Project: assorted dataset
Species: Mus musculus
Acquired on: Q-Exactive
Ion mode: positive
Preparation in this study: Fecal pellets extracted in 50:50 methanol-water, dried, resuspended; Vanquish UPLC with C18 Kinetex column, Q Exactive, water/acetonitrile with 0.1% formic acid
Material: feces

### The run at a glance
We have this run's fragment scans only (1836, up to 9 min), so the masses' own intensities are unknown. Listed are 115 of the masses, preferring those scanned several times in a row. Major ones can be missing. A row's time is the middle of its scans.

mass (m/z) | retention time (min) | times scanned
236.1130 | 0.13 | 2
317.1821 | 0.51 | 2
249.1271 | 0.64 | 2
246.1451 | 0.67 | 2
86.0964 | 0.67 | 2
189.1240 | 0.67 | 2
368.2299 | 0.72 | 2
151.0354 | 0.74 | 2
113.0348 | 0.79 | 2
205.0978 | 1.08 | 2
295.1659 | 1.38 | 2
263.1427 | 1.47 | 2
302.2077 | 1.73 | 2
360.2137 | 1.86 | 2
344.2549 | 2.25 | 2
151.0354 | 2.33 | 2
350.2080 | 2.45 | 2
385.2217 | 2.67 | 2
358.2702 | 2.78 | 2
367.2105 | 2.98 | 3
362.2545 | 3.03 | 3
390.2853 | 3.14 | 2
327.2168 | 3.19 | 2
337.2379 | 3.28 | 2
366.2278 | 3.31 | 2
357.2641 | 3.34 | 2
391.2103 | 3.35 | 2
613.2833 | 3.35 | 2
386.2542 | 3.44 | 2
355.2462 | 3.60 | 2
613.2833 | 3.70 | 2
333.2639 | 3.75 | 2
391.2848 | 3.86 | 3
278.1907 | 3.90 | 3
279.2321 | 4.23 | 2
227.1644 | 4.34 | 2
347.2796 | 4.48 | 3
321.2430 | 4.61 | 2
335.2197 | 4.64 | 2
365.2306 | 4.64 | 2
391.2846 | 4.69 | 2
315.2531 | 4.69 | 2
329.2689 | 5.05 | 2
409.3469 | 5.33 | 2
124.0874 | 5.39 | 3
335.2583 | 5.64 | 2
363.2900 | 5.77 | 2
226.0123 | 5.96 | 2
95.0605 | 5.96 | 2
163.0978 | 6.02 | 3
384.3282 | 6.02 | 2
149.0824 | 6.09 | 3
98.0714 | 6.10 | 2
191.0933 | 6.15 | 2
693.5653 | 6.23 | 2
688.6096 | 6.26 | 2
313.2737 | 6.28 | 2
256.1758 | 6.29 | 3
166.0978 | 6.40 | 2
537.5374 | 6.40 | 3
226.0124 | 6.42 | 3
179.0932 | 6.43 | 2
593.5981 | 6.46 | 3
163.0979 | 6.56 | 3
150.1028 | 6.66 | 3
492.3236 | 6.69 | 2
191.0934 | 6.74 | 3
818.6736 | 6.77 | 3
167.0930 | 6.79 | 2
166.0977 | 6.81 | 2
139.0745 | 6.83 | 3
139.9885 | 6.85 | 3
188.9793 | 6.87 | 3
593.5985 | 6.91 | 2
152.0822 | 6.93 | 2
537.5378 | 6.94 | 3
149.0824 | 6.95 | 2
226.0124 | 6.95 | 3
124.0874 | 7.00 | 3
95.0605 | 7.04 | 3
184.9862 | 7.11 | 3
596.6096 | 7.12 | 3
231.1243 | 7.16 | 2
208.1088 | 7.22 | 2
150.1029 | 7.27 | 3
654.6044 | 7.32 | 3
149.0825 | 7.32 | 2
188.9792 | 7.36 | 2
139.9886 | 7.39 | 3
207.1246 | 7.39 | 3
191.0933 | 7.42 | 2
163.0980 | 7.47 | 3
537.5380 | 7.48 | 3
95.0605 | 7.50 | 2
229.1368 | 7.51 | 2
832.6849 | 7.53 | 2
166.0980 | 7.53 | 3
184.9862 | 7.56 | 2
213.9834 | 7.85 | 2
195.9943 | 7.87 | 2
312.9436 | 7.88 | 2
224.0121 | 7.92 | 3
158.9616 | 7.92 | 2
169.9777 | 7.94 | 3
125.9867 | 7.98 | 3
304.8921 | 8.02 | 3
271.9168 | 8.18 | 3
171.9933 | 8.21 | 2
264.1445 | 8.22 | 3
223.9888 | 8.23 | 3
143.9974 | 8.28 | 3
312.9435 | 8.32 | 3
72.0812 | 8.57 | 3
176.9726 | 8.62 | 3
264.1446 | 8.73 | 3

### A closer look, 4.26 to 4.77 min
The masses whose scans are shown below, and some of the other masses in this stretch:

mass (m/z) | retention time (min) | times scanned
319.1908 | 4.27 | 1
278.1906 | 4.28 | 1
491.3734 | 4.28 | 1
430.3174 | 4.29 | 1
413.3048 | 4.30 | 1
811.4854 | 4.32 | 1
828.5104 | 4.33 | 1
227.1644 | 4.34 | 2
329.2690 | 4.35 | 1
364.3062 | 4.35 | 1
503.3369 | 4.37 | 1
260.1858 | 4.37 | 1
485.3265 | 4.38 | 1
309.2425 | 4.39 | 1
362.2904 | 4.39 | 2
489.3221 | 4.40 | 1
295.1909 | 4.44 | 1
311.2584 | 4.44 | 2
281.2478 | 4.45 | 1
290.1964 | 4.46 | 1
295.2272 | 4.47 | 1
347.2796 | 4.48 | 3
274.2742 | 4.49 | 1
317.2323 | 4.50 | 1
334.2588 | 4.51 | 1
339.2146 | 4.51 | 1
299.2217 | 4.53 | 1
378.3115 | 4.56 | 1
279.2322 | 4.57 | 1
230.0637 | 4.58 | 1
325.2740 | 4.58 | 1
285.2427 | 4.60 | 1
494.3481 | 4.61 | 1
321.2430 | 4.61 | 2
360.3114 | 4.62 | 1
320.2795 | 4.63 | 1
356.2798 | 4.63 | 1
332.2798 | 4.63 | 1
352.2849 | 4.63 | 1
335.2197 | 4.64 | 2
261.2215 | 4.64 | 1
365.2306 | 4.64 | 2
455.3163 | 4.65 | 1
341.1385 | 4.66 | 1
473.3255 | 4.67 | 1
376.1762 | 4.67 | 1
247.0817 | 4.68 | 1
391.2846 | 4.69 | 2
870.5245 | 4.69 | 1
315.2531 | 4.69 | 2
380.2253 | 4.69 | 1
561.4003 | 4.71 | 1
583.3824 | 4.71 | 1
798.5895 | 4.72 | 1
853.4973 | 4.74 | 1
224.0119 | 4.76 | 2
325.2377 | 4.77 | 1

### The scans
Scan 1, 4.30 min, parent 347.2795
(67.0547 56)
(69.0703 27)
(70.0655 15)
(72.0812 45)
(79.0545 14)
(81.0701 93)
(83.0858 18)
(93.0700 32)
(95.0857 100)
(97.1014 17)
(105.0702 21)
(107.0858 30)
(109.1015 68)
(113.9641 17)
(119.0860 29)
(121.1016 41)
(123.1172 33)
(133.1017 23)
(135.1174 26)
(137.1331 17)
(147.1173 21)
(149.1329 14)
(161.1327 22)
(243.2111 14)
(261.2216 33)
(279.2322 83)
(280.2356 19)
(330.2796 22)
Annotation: By mass alone: 147.1173 C11H15+, 137.1331 C10H17+, 135.1174 C10H15+, 133.1017 C10H13+, 123.1172 C9H15+, 121.1016 C9H13+, 119.0860 C9H11+, 109.1015 C8H13+, 107.0858 C8H11+, 105.0702 C8H9+, 97.1014 C7H13+, 95.0857 C7H11+, 93.0700 C7H9+, 83.0858 C6H11+, 81.0701 C6H9+, 79.0545 C6H7+, 72.0812 C4H10N+, 70.0655 C4H8N+, 69.0703 C5H9+, 67.0547 C5H7+. Commonly read as 70.0655 (proline immonium), though other structures fit.

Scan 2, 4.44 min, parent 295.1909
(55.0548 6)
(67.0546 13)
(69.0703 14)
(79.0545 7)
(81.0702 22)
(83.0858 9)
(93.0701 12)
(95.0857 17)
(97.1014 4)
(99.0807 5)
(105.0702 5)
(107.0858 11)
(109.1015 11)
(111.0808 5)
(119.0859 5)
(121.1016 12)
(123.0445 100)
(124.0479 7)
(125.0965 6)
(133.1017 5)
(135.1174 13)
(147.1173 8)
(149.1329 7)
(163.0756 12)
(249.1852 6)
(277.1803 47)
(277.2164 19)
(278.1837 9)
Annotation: Likely formula C17H26O4 ([M+H]+, ion C17H27O4+). Confidence 0.89.
Structure candidates for C17H26O4 [M+H]+, most likely first:
  O=C(O)CCCCCCCCCCc1cc(O)cc(O)c1 (in silico), p=17%
  11-(3,4-dihydroxyphenyl)undecanoic acid, O=C(O)CCCCCCCCCCc1ccc(O)c(O)c1, p=8%
  not listed, p=75%
Annotated peaks:
  55.0548 C4H7+
  67.0546 C5H7+
  69.0703 C5H9+
  79.0545 C6H7+
  81.0702 C6H9+
  83.0858 C6H11+
  93.0701 C7H9+
  95.0857 C7H11+
  97.1014 C7H13+ loss of C10H14O4
  99.0807 C6H11O+ loss of C11H16O3
  105.0702 C8H9+ loss of C9H18O4
  107.0858 C8H11+ loss of C9H16O4
  109.1015 C8H13+ loss of C9H14O4
  111.0808 C7H11O+ loss of C10H16O3
  119.0859 C9H11+ loss of C8H16O4
  121.1016 C9H13+ loss of C8H14O4
  123.0445 C7H7O2+ loss of C10H20O2
  125.0965 C8H13O+ loss of C9H14O3
  133.1017 C10H13+ loss of C7H14O4
  135.1174 C10H15+ loss of C7H12O4
  147.1173 C11H15+ loss of C6H12O4
  149.1329 C11H17+ loss of C6H10O4
  163.0756 C10H11O2+ loss of C7H16O2
  249.1852 C16H25O2+ loss of CH2O2
  277.1803 C17H25O3+ loss of H2O

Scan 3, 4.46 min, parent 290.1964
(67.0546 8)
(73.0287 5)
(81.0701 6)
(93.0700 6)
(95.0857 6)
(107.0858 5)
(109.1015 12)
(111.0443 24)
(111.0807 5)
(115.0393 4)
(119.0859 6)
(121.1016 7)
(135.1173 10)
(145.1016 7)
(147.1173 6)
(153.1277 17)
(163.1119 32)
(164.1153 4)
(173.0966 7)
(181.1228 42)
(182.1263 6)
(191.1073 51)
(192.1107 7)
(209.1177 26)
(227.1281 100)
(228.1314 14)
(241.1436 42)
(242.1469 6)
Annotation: Level 3: related to the [M+NH4]+ ion of 4-Oxododecanedioic acid, O=C(O)CCCCCCCC(=O)CCC(=O)O, with +C2H4 (+28.0313 Da). Likely C14H24O5, observed as [M+NH4]+. The link is tentative.
Annotated peaks:
  93.0700 C7H9+
  95.0857 C7H11+ loss of C7H17NO5
  107.0858 C8H11+
  109.1015 C8H13+ loss of C6H15NO5
  111.0443 C6H7O2+
  111.0807 C7H11O+ loss of C7H17NO4
  119.0859 C9H11+
  121.1016 C9H13+
  135.1173 C10H15+
  145.1016 C11H13+
  147.1173 C11H15+
  153.1277 C10H17O+ loss of C4H11NO4
  163.1119 C11H15O+
  173.0966 C12H13O+
  181.1228 C11H17O2+
  191.1073 C12H15O2+
  209.1177 C12H17O3+
  227.1281 C12H19O4+

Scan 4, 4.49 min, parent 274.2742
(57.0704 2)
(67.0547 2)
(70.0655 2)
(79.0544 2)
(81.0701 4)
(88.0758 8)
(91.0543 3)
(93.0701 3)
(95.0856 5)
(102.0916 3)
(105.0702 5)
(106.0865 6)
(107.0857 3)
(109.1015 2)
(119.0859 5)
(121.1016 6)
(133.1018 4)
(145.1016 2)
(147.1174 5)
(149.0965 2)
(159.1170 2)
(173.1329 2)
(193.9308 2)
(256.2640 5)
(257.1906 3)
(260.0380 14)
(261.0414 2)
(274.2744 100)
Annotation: Composition C16H36NO2+; not identified further. Confidence 0.99.
Annotated peaks:
  57.0704 C4H9+
  67.0547 C5H7+
  79.0544 C6H7+
  81.0701 C6H9+
  93.0701 C7H9+
  95.0856 C7H11+
  107.0857 C8H11+
  109.1015 C8H13+
  121.1016 C9H13+
  256.2640 C16H34NO+ loss of H2O
  274.2744 precursor

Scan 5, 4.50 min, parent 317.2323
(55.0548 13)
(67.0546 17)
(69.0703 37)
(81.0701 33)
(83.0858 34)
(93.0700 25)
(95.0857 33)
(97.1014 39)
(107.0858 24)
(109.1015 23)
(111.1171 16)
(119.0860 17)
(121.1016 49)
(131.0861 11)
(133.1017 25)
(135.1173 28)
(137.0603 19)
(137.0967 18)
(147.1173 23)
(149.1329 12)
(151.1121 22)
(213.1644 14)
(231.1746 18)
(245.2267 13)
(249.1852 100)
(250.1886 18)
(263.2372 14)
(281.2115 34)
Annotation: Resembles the [M+CH3OH+H]+ spectrum of Nephromopsic acid (CCCCCCCCCCCCCC1OC(=O)C(C)C1C(=O)O, m/z 359.2792); the precursor differs by -C3H6. That gives C16H28O4 ([M+CH3OH+H]+). The link is tentative.
Annotated peaks:
  55.0548 C4H7+
  67.0546 C5H7+
  69.0703 C5H9+
  81.0701 C6H9+
  83.0858 C6H11+
  93.0700 C7H9+
  95.0857 C7H11+
  97.1014 C7H13+
  107.0858 C8H11+
  109.1015 C8H13+
  111.1171 C8H15+
  119.0860 C9H11+
  121.1016 C9H13+
  133.1017 C10H13+
  135.1173 C10H15+
  137.0967 C9H13O+
  147.1173 C11H15+
  149.1329 C11H17+
  151.1121 C10H15O+
  231.1746 C16H23O+
  249.1852 C16H25O2+
  281.2115 C17H29O3+ loss of 2 H2O

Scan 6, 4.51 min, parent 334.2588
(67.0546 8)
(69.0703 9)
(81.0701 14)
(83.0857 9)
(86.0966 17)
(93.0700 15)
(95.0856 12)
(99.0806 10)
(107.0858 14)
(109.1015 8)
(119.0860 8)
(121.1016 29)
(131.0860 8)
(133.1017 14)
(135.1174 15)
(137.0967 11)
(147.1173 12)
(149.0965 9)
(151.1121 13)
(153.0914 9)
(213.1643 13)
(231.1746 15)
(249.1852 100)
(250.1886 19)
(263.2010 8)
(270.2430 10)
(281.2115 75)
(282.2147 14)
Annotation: Likely formula C17H32O5 ([M+NH4]+, ion C17H36NO5+). Confidence 0.99. Class: Fatty Acyls.
Annotated peaks:
  67.0546 C5H7+
  69.0703 C5H9+
  81.0701 C6H9+
  83.0857 C6H11+
  93.0700 C7H9+
  95.0856 C7H11+
  99.0806 C6H11O+
  107.0858 C8H11+
  109.1015 C8H13+
  119.0860 C9H11+
  121.1016 C9H13+
  131.0860 C10H11+
  133.1017 C10H13+
  135.1174 C10H15+
  137.0967 C9H13O+
  147.1173 C11H15+
  149.0965 C10H13O+
  151.1121 C10H15O+
  153.0914 C9H13O2+
  231.1746 C16H23O+
  249.1852 C16H25O2+
  263.2010 C17H27O2+
  270.2430 C16H32NO2+ loss of CH2O2 + H2O
  281.2115 C17H29O3+ loss of 2 H2O + NH3

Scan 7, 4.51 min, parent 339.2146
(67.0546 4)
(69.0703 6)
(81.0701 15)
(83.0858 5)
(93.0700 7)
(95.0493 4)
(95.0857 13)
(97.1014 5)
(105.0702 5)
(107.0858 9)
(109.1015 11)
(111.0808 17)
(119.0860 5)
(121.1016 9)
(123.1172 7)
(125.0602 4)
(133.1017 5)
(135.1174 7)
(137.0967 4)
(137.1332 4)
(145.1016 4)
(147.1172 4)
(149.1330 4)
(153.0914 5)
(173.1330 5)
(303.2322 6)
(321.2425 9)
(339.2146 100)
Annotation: Elutes with scan 6, and the two masses fit one molecule, C17H32O5, as [M+NH4]+ there and [M+Na]+ here. That would make the ion C17H32NaO5+.
Annotated peaks:
  67.0546 C5H7+
  69.0703 C5H9+
  81.0701 C6H9+
  83.0858 C6H11+
  93.0700 C7H9+
  95.0493 C6H7O+
  95.0857 C7H11+
  97.1014 C7H13+
  105.0702 C8H9+
  107.0858 C8H11+
  109.1015 C8H13+
  111.0808 C7H11O+
  119.0860 C9H11+
  121.1016 C9H13+
  123.1172 C9H15+
  125.0602 C7H9O2+
  133.1017 C10H13+
  135.1174 C10H15+
  137.0967 C9H13O+
  137.1332 C10H17+
  145.1016 C11H13+
  147.1172 C11H15+
  149.1330 C11H17+
  153.0914 C9H13O2+
  173.1330 C13H17+
  339.2146 precursor

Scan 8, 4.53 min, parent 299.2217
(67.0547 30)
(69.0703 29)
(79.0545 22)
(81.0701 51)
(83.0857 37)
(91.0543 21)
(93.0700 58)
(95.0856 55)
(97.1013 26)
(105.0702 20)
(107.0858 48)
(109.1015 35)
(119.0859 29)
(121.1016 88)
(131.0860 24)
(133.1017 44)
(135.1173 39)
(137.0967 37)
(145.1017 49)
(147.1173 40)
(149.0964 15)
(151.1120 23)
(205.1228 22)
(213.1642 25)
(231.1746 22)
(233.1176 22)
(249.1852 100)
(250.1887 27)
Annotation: Elutes with scan 6, and the two masses fit one molecule, C17H32O5, as [M+NH4]+ there and [M+H-H2O]+ here. That would make the ion C17H31O4+.
Annotated peaks:
  67.0547 C5H7+
  69.0703 C5H9+
  79.0545 C6H7+
  81.0701 C6H9+
  83.0857 C6H11+
  91.0543 C7H7+
  93.0700 C7H9+
  95.0856 C7H11+
  97.1013 C7H13+
  105.0702 C8H9+
  107.0858 C8H11+ loss of C9H20O4
  109.1015 C8H13+ loss of C9H18O4
  119.0859 C9H11+
  121.1016 C9H13+ loss of C8H18O4
  131.0860 C10H11+
  133.1017 C10H13+
  135.1173 C10H15+ loss of C7H16O4
  137.0967 C9H13O+ loss of C8H18O3
  145.1017 C11H13+
  147.1173 C11H15+
  149.0964 C10H13O+
  151.1120 C10H15O+ loss of C7H16O3
  213.1642 C16H21+
  231.1746 C16H23O+
  249.1852 C16H25O2+

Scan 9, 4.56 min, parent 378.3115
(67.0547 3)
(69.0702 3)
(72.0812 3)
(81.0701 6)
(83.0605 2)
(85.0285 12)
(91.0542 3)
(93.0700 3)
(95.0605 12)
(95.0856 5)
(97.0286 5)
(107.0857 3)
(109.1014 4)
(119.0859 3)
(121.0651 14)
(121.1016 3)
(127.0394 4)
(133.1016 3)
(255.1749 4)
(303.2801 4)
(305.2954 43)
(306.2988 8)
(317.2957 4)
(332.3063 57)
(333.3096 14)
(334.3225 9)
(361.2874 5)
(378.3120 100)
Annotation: Likely formula C22H39N3O2 ([M+H]+, ion C22H40N3O2+). Confidence 0.82.
Annotated peaks:
  67.0547 C5H7+
  69.0702 C5H9+
  72.0812 C4H10N+
  81.0701 C6H9+
  83.0605 C4H7N2+
  85.0285 C4H5O2+
  91.0542 C7H7+
  93.0700 C7H9+
  95.0605 C5H7N2+
  95.0856 C7H11+
  97.0286 C5H5O2+
  107.0857 C8H11+
  109.1014 C8H13+
  119.0859 C9H11+
  121.0651 C8H9O+
  121.1016 C9H13+
  133.1016 C10H13+
  303.2801 C20H35N2+ loss of C2H5NO2
  305.2954 C20H37N2+ loss of C2H3NO2
  317.2957 C21H37N2+ loss of CH3NO2
  332.3063 C21H38N3+ loss of CH2O2
  334.3225 C21H40N3+ loss of CO2
  361.2874 C22H37N2O2+ loss of NH3
  378.3120 precursor

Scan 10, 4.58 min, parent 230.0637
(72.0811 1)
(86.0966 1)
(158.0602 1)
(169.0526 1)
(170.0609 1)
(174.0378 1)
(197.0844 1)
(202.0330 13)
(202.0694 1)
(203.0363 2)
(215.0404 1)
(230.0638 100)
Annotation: Likely formula C13H11NOS ([M+H]+, ion C13H12NOS+). Confidence 0.88.
Structure candidates for C13H11NOS [M+H]+, most likely first:
  CCN1C(=O)c2cccc3c(S)ccc1c23 (in silico), p=20%
  not listed, p=80%
Annotated peaks:
  158.0602 C10H8NO+ loss of C3H4S
  170.0609 C11H8NO+ loss of C2H4S
  174.0378 C10H8NS+ loss of C3H4O
  202.0330 C11H8NOS+ loss of C2H4
  202.0694 C12H12NS+ loss of CO
  230.0638 precursor

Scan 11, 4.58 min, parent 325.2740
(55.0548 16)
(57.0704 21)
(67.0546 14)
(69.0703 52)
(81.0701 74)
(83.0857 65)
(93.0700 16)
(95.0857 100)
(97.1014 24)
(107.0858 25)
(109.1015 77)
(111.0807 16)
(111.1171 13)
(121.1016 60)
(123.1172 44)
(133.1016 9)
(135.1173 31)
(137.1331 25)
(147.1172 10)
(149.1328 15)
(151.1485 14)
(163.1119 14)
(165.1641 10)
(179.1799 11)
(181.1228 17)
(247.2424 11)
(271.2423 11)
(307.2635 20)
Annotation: Composition C20H37O3+; not identified further. Confidence 1.00.
Annotated peaks:
  55.0548 C4H7+
  57.0704 C4H9+
  67.0546 C5H7+
  69.0703 C5H9+
  81.0701 C6H9+
  83.0857 C6H11+
  93.0700 C7H9+
  95.0857 C7H11+
  97.1014 C7H13+
  107.0858 C8H11+
  109.1015 C8H13+
  111.0807 C7H11O+
  111.1171 C8H15+
  121.1016 C9H13+
  123.1172 C9H15+
  133.1016 C10H13+
  135.1173 C10H15+ loss of C10H22O3
  137.1331 C10H17+ loss of C10H20O3
  147.1172 C11H15+
  149.1328 C11H17+ loss of C9H20O3
  151.1485 C11H19+ loss of C9H18O3
  163.1119 C11H15O+
  165.1641 C12H21+ loss of C8H16O3
  179.1799 C13H23+ loss of C7H14O3
  181.1228 C11H17O2+ loss of C9H20O
  247.2424 C18H31+ loss of C2H6O3
  271.2423 C20H31+ loss of 3 H2O
  307.2635 C20H35O2+ loss of H2O

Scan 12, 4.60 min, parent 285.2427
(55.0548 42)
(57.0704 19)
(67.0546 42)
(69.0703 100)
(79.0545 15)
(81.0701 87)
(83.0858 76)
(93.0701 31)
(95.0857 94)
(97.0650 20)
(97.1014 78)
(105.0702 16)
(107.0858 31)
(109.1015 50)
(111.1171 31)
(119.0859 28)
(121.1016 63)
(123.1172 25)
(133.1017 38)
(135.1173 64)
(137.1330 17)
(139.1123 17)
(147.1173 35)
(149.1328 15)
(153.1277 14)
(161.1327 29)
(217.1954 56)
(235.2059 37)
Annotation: Composition C17H33O3+; not identified further. Confidence 1.00. Class: Fatty Acyls.
Annotated peaks:
  55.0548 C4H7+
  57.0704 C4H9+
  67.0546 C5H7+
  69.0703 C5H9+
  79.0545 C6H7+
  81.0701 C6H9+
  83.0858 C6H11+
  93.0701 C7H9+
  95.0857 C7H11+ loss of C10H22O3
  97.0650 C6H9O+ loss of C11H24O2
  97.1014 C7H13+ loss of C10H20O3
  105.0702 C8H9+
  107.0858 C8H11+
  109.1015 C8H13+ loss of C9H20O3
  111.1171 C8H15+ loss of C9H18O3
  119.0859 C9H11+
  121.1016 C9H13+
  123.1172 C9H15+ loss of C8H18O3
  133.1017 C10H13+
  135.1173 C10H15+
  137.1330 C10H17+ loss of C7H16O3
  139.1123 C9H15O+ loss of C8H18O2
  147.1173 C11H15+
  149.1328 C11H17+
  153.1277 C10H17O+ loss of C7H16O2
  217.1954 C16H25+
  235.2059 C16H27O+

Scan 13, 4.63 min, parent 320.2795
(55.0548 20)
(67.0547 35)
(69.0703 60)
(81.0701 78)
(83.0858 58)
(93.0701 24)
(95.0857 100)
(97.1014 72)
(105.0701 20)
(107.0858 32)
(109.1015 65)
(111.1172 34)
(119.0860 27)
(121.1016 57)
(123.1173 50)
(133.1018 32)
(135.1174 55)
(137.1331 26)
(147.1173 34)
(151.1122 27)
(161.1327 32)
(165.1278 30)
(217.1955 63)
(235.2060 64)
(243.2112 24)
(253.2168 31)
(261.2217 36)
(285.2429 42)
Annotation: Tentative composition C17H38NO4+. This ion alone may not settle the call. Confidence 0.78.
Annotated peaks:
  55.0548 C4H7+
  67.0547 C5H7+
  69.0703 C5H9+
  81.0701 C6H9+
  83.0858 C6H11+
  93.0701 C7H9+
  95.0857 C7H11+
  97.1014 C7H13+
  105.0701 C8H9+
  107.0858 C8H11+
  109.1015 C8H13+
  111.1172 C8H15+
  119.0860 C9H11+
  121.1016 C9H13+
  123.1173 C9H15+
  133.1018 C10H13+
  135.1174 C10H15+
  137.1331 C10H17+
  147.1173 C11H15+
  151.1122 C10H15O+
  161.1327 C12H17+
  165.1278 C11H17O+
  217.1955 C16H25+
  235.2060 C16H27O+
  253.2168 C16H29O2+
  285.2429 C17H33O3+ loss of H2O + NH3

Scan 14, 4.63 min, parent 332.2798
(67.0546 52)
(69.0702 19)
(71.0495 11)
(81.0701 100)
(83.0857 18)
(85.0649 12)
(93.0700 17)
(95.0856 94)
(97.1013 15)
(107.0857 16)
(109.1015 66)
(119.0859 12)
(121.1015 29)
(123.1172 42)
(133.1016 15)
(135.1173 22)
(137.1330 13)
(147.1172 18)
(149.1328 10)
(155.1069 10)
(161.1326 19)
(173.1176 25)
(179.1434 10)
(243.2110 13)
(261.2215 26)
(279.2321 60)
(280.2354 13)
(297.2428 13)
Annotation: Likely formula C18H34O4 ([M+NH4]+, ion C18H38NO4+). Confidence 0.98.
Annotated peaks:
  67.0546 C5H7+
  69.0702 C5H9+
  71.0495 C4H7O+
  81.0701 C6H9+
  83.0857 C6H11+
  85.0649 C5H9O+
  93.0700 C7H9+
  95.0856 C7H11+
  97.1013 C7H13+
  107.0857 C8H11+
  109.1015 C8H13+
  119.0859 C9H11+
  121.1015 C9H13+
  123.1172 C9H15+
  133.1016 C10H13+
  135.1173 C10H15+
  137.1330 C10H17+
  147.1172 C11H15+
  149.1328 C11H17+
  155.1069 C9H15O2+
  161.1326 C12H17+
  173.1176 C9H17O3+ loss of C9H21NO
  179.1434 C12H19O+
  243.2110 C18H27+
  261.2215 C18H29O+
  279.2321 C18H31O2+ loss of 2 H2O + NH3
  297.2428 C18H33O3+ loss of H2O + NH3

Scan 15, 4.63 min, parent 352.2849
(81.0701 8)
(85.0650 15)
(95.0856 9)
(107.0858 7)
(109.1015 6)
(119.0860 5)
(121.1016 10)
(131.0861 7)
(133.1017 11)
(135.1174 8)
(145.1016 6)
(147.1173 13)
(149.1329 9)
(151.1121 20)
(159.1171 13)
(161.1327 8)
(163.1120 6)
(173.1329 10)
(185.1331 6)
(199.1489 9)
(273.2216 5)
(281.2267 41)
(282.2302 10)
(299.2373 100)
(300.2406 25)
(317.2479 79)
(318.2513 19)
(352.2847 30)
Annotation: Level 3: related to the [M+NH4]+ ion of ChenoDeoxyCholic acid, CC(CCC(=O)O)C1CCC2C3C(O)CC4CC(O)CCC4(C)C3CCC12C, with -C3H6O (-58.0419 Da). Ion C21H38NO3+, neutral C21H34O3. The link is tentative.
Annotated peaks:
  81.0701 C6H9+
  95.0856 C7H11+
  107.0858 C8H11+
  109.1015 C8H13+
  119.0860 C9H11+
  121.1016 C9H13+
  131.0861 C10H11+
  133.1017 C10H13+
  135.1174 C10H15+
  145.1016 C11H13+
  147.1173 C11H15+
  149.1329 C11H17+
  159.1171 C12H15+
  161.1327 C12H17+ loss of C9H21NO3
  163.1120 C11H15O+ loss of C10H23NO2
  281.2267 C21H29+
  299.2373 C21H31O+ loss of 2 H2O + NH3
  317.2479 C21H33O2+ loss of H2O + NH3
  352.2847 precursor

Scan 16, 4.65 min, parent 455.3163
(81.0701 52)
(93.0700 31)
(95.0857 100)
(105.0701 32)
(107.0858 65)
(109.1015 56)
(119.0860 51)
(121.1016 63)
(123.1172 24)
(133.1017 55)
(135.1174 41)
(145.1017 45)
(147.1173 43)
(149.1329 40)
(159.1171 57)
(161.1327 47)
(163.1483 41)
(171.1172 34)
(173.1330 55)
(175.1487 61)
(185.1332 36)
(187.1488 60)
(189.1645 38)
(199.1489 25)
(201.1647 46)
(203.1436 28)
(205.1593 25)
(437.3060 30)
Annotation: Composition C29H43O4+; not identified further. Confidence 1.00.
Annotated peaks:
  81.0701 C6H9+
  93.0700 C7H9+
  95.0857 C7H11+
  105.0701 C8H9+
  107.0858 C8H11+
  109.1015 C8H13+
  119.0860 C9H11+
  121.1016 C9H13+
  123.1172 C9H15+
  133.1017 C10H13+
  135.1174 C10H15+
  145.1017 C11H13+
  147.1173 C11H15+
  149.1329 C11H17+
  159.1171 C12H15+
  161.1327 C12H17+
  163.1483 C12H19+
  171.1172 C13H15+
  173.1330 C13H17+
  175.1487 C13H19+
  185.1332 C14H17+
  187.1488 C14H19+
  189.1645 C14H21+
  199.1489 C15H19+
  201.1647 C15H21+
  203.1436 C14H19O+
  205.1593 C14H21O+
  437.3060 C29H41O3+ loss of H2O

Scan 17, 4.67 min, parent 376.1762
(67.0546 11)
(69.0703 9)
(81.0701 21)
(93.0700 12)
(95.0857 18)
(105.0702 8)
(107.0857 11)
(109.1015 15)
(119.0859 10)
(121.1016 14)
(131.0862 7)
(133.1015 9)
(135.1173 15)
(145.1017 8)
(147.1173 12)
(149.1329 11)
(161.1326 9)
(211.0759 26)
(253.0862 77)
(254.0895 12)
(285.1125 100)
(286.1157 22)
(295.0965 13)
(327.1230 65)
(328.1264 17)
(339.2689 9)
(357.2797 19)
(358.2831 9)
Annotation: Likely formula C20H22O6 ([M+NH4]+, ion C20H26NO6+). Confidence 0.94.
Structure candidates for C20H22O6 [M+NH4]+, most likely first:
  COC(=O)CCc1ccc(Oc2cc(CCC(=O)OC)ccc2O)cc1 (in silico), p=6%
  COC(=O)CCc1ccc(O)c(-c2cc(CCC(=O)OC)ccc2O)c1 (in silico), p=4%
  dimethyl 3,4-bis(4-hydroxyphenyl)hexanedioate, COC(=O)CC(c1ccc(O)cc1)C(CC(=O)OC)c1ccc(O)cc1, p=4%
  not listed, p=86%
Annotated peaks:
  67.0546 C5H7+
  69.0703 C5H9+
  81.0701 C6H9+
  93.0700 C7H9+
  95.0857 C7H11+
  105.0702 C8H9+
  107.0857 C8H11+
  109.1015 C8H13+
  119.0859 C9H11+
  121.1016 C9H13+
  131.0862 C10H11+
  133.1015 C10H13+
  135.1173 C10H15+
  145.1017 C11H13+
  147.1173 C11H15+
  149.1329 C11H17+
  161.1326 C12H17+
  211.0759 C14H11O2+ loss of C6H15NO4
  285.1125 C17H17O4+ loss of C3H9NO2
  295.0965 C18H15O4+
  327.1230 C19H19O5+

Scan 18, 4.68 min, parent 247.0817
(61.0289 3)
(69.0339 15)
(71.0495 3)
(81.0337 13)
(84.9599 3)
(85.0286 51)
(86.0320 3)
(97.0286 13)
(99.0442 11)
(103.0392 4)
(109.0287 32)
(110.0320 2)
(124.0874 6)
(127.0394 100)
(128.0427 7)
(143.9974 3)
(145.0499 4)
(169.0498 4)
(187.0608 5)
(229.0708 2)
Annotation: Composition C10H15O7+; not identified further. Confidence 1.00.
Annotated peaks:
  69.0339 C4H5O+ loss of C6H10O6
  81.0337 C5H5O+ loss of C5H10O6
  85.0286 C4H5O2+ loss of C6H10O5
  97.0286 C5H5O2+ loss of C5H10O5
  99.0442 C5H7O2+ loss of C5H8O5
  103.0392 C4H7O3+ loss of C6H8O4
  109.0287 C6H5O2+ loss of C4H10O5
  127.0394 C6H7O3+ loss of C4H8O4
  187.0608 C8H11O5+ loss of C2H4O2

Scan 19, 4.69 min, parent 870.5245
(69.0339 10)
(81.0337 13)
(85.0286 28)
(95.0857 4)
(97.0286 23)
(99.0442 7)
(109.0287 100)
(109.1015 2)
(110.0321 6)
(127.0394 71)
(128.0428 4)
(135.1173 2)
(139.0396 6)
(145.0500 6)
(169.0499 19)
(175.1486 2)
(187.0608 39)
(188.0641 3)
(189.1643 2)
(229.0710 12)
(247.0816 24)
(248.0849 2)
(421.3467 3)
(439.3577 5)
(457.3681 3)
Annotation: Likely formula C45H72O15 ([M+NH4]+, ion C45H76NO15+). Confidence 0.90. Class: Prenol lipids.
Annotated peaks:
  69.0339 C4H5O+
  81.0337 C5H5O+
  85.0286 C4H5O2+
  97.0286 C5H5O2+
  99.0442 C5H7O2+
  109.0287 C6H5O2+
  127.0394 C6H7O3+
  139.0396 C7H7O3+
  145.0500 C6H9O4+
  169.0499 C8H9O4+
  187.0608 C8H11O5+
  229.0710 C10H13O6+
  247.0816 C10H15O7+
  439.3577 C30H47O2+

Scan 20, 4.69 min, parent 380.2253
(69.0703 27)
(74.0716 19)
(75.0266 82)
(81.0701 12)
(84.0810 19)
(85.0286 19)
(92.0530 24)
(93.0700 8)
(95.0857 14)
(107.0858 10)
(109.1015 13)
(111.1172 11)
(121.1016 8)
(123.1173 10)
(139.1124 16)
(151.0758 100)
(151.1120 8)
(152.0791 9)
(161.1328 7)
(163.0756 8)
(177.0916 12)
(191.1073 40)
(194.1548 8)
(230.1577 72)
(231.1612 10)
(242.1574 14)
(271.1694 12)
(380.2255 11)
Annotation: Likely formula C21H33NO3S ([M+H]+, ion C21H34NO3S+). Confidence 0.98. Class: Benzopyrans.
Structure candidates for C21H33NO3S [M+H]+, most likely first:
  CSCCNC(=O)C(C)CCCC1(C)CCc2cc(O)c(C)c(C)c2O1 (in silico), p=21%
  not listed, p=79%
Annotated peaks:
  69.0703 C5H9+
  75.0266 C3H7S+
  81.0701 C6H9+
  84.0810 C5H10N+
  85.0286 C4H5O2+
  92.0530 C3H10NS+
  93.0700 C7H9+
  95.0857 C7H11+
  107.0858 C8H11+
  109.1015 C8H13+
  111.1172 C8H15+
  121.1016 C9H13+
  123.1173 C9H15+
  139.1124 C9H15O+
  151.0758 C9H11O2+
  151.1120 C10H15O+
  161.1328 C12H17+
  163.0756 C10H11O2+
  177.0916 C11H13O2+
  191.1073 C12H15O2+ loss of C9H19NOS
  194.1548 C12H20NO+ loss of C9H14O2S
  230.1577 C12H24NOS+ loss of C9H10O2
  242.1574 C13H24NOS+ loss of C8H10O2
  271.1694 C18H23O2+
  380.2255 precursor

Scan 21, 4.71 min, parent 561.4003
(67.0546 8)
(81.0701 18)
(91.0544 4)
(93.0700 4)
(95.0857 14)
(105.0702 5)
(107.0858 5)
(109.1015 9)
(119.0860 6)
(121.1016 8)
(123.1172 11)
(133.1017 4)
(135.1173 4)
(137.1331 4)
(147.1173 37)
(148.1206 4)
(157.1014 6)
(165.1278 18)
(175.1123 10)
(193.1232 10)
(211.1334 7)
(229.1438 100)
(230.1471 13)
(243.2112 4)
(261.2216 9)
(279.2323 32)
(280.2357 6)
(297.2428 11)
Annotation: Composition C30H57O9+; not identified further. Confidence 0.96.
Annotated peaks:
  67.0546 C5H7+
  81.0701 C6H9+
  91.0544 C7H7+
  93.0700 C7H9+
  95.0857 C7H11+
  105.0702 C8H9+
  107.0858 C8H11+
  109.1015 C8H13+
  119.0860 C9H11+
  121.1016 C9H13+
  123.1172 C9H15+
  133.1017 C10H13+
  135.1173 C10H15+
  147.1173 C11H15+
  157.1014 C12H13+
  165.1278 C11H17O+
  175.1123 C12H15O+
  193.1232 C12H17O2+
  211.1334 C12H19O3+
  229.1438 C12H21O4+
  261.2216 C18H29O+
  279.2323 C18H31O2+
  297.2428 C18H33O3+

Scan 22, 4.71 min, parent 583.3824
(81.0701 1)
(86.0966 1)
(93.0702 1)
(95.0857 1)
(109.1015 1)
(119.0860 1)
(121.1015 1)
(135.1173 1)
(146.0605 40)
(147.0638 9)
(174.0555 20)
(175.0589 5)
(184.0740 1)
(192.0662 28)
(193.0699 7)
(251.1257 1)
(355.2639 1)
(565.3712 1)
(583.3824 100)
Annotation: Composition C30H56NaO9+; not identified further. This ion alone may not settle the call.

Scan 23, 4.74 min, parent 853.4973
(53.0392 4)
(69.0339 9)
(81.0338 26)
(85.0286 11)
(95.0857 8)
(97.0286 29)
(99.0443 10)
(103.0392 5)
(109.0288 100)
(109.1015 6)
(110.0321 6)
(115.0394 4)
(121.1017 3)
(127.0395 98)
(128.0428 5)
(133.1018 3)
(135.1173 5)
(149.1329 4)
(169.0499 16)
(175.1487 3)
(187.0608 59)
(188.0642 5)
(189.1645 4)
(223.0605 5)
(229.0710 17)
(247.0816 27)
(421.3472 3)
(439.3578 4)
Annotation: Comes out with scan 19, and the two masses fit one molecule, C45H72O15, as [M+NH4]+ there and [M+H]+ here. So this ion is probably C45H73O15+.
Annotated peaks:
  69.0339 C4H5O+
  81.0338 C5H5O+
  85.0286 C4H5O2+
  95.0857 C7H11+
  97.0286 C5H5O2+
  99.0443 C5H7O2+
  103.0392 C4H7O3+
  109.0288 C6H5O2+
  109.1015 C8H13+
  115.0394 C5H7O3+
  127.0395 C6H7O3+
  135.1173 C10H15+
  169.0499 C8H9O4+
  187.0608 C8H11O5+
  223.0605 C11H11O5+
  229.0710 C10H13O6+
  247.0816 C10H15O7+
  439.3578 C30H47O2+

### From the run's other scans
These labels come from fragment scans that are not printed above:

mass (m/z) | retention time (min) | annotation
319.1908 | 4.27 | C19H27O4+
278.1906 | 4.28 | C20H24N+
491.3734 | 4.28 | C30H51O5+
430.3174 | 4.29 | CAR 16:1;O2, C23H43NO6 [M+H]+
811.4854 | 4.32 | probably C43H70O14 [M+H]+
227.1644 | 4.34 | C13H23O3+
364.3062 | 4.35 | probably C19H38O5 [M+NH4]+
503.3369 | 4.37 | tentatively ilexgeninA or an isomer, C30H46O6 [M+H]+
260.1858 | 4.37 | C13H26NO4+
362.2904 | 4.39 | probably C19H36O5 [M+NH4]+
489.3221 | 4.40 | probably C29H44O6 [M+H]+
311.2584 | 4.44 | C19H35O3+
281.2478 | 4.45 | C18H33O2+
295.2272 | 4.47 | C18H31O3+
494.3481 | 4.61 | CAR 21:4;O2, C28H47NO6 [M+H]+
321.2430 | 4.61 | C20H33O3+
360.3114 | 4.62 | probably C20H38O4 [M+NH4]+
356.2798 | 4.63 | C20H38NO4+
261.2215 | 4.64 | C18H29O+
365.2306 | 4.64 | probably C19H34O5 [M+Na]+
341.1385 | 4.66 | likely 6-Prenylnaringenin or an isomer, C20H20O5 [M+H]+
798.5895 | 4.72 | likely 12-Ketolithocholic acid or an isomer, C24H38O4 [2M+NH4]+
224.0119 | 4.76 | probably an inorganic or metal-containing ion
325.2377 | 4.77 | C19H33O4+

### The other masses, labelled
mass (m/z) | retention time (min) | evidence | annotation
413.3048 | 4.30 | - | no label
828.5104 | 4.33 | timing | probably [M+NH4]+ of the molecule that gives 811.4854 (C43H70O14)
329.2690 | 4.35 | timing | probably [M+H-H2O]+ of the molecule that gives 364.3062 (C19H38O5)
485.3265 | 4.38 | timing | probably [M+H-H2O]+ of the molecule that gives 503.3369 (tentatively ilexgeninA or an isomer)
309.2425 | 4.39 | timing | probably [M+H-2H2O]+ of the molecule that gives 362.2904 (C19H36O5)
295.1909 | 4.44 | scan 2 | probably C17H26O4 [M+H]+
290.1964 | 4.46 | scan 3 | probably C14H24O5 [M+NH4]+
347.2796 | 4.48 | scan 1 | no label
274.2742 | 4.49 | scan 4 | C16H36NO2+
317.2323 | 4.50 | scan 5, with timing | probably [M+H]+ of the molecule that gives 334.2588 (C17H32O5)
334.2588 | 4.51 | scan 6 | probably C17H32O5 [M+NH4]+
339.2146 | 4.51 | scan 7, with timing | probably [M+Na]+ of the molecule that gives 334.2588 (C17H32O5)
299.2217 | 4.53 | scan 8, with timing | probably [M+H-H2O]+ of the molecule that gives 334.2588 (C17H32O5)
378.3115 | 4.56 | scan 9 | probably C22H39N3O2 [M+H]+
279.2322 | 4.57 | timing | probably [M+H-2H2O]+ of the molecule that gives 332.2798 (C18H34O4)
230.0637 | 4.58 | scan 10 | probably C13H11NOS [M+H]+
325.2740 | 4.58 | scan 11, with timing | probably [M+H-H2O]+ of the molecule that gives 360.3114 (C20H38O4)
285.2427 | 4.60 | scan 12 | C17H33O3+
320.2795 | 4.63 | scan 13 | tentatively C17H38NO4+
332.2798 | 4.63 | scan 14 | probably C18H34O4 [M+NH4]+
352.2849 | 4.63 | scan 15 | probably C21H34O3 [M+NH4]+
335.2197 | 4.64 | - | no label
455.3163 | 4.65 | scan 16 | C29H43O4+
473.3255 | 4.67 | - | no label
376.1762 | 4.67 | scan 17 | probably C20H22O6 [M+NH4]+
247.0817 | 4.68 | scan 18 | C10H15O7+
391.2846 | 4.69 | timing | probably [M+H]+ of the molecule that gives 798.5895 (likely 12-Ketolithocholic acid or an isomer)
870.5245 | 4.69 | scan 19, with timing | probably [M+NH4]+ of the molecule that gives 853.4973 (C45H72O15)
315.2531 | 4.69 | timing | probably [M+H]+ of the molecule that gives 332.2798 (C18H34O4)
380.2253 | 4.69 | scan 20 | probably C21H33NO3S [M+H]+
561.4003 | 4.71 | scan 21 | C30H57O9+
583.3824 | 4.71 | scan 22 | probably C30H56NaO9+
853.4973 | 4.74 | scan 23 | probably C45H72O15 [M+H]+

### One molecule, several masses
- At 4.32 min, 2 masses probably come from one molecule, C43H70O14: 811.4854 [M+H]+ and 828.5104 [M+NH4]+.
- At 4.35 min, 2 masses probably come from one molecule, C19H38O5: 364.3062 [M+NH4]+ and 329.2690 [M+H-H2O]+.
- At 4.37 min, 2 masses probably come from one molecule, tentatively ilexgeninA or an isomer (C30H46O6): 503.3369 [M+H]+ and 485.3265 [M+H-H2O]+.
- At 4.39 min, 2 masses probably come from one molecule, C19H36O5: 362.2904 [M+NH4]+ and 309.2425 [M+H-2H2O]+.
- At 4.51 min, 4 masses probably come from one molecule, C17H32O5: 334.2588 [M+NH4]+, 317.2323 [M+H]+, 339.2146 [M+Na]+ and 299.2217 [M+H-H2O]+.
- At 4.62 min, 2 masses probably come from one molecule, C20H38O4: 360.3114 [M+NH4]+ and 325.2740 [M+H-H2O]+.
- At 4.63 min, 3 masses probably come from one molecule, C18H34O4: 332.2798 [M+NH4]+, 315.2531 [M+H]+ and 279.2322 [M+H-2H2O]+.
- At 4.72 min, 2 masses probably come from one molecule, likely 12-Ketolithocholic acid or an isomer (C24H38O4): 798.5895 [2M+NH4]+ and 391.2846 [M+H]+.
- At 4.74 min, 2 masses probably come from one molecule, C45H72O15: 853.4973 [M+H]+ and 870.5245 [M+NH4]+.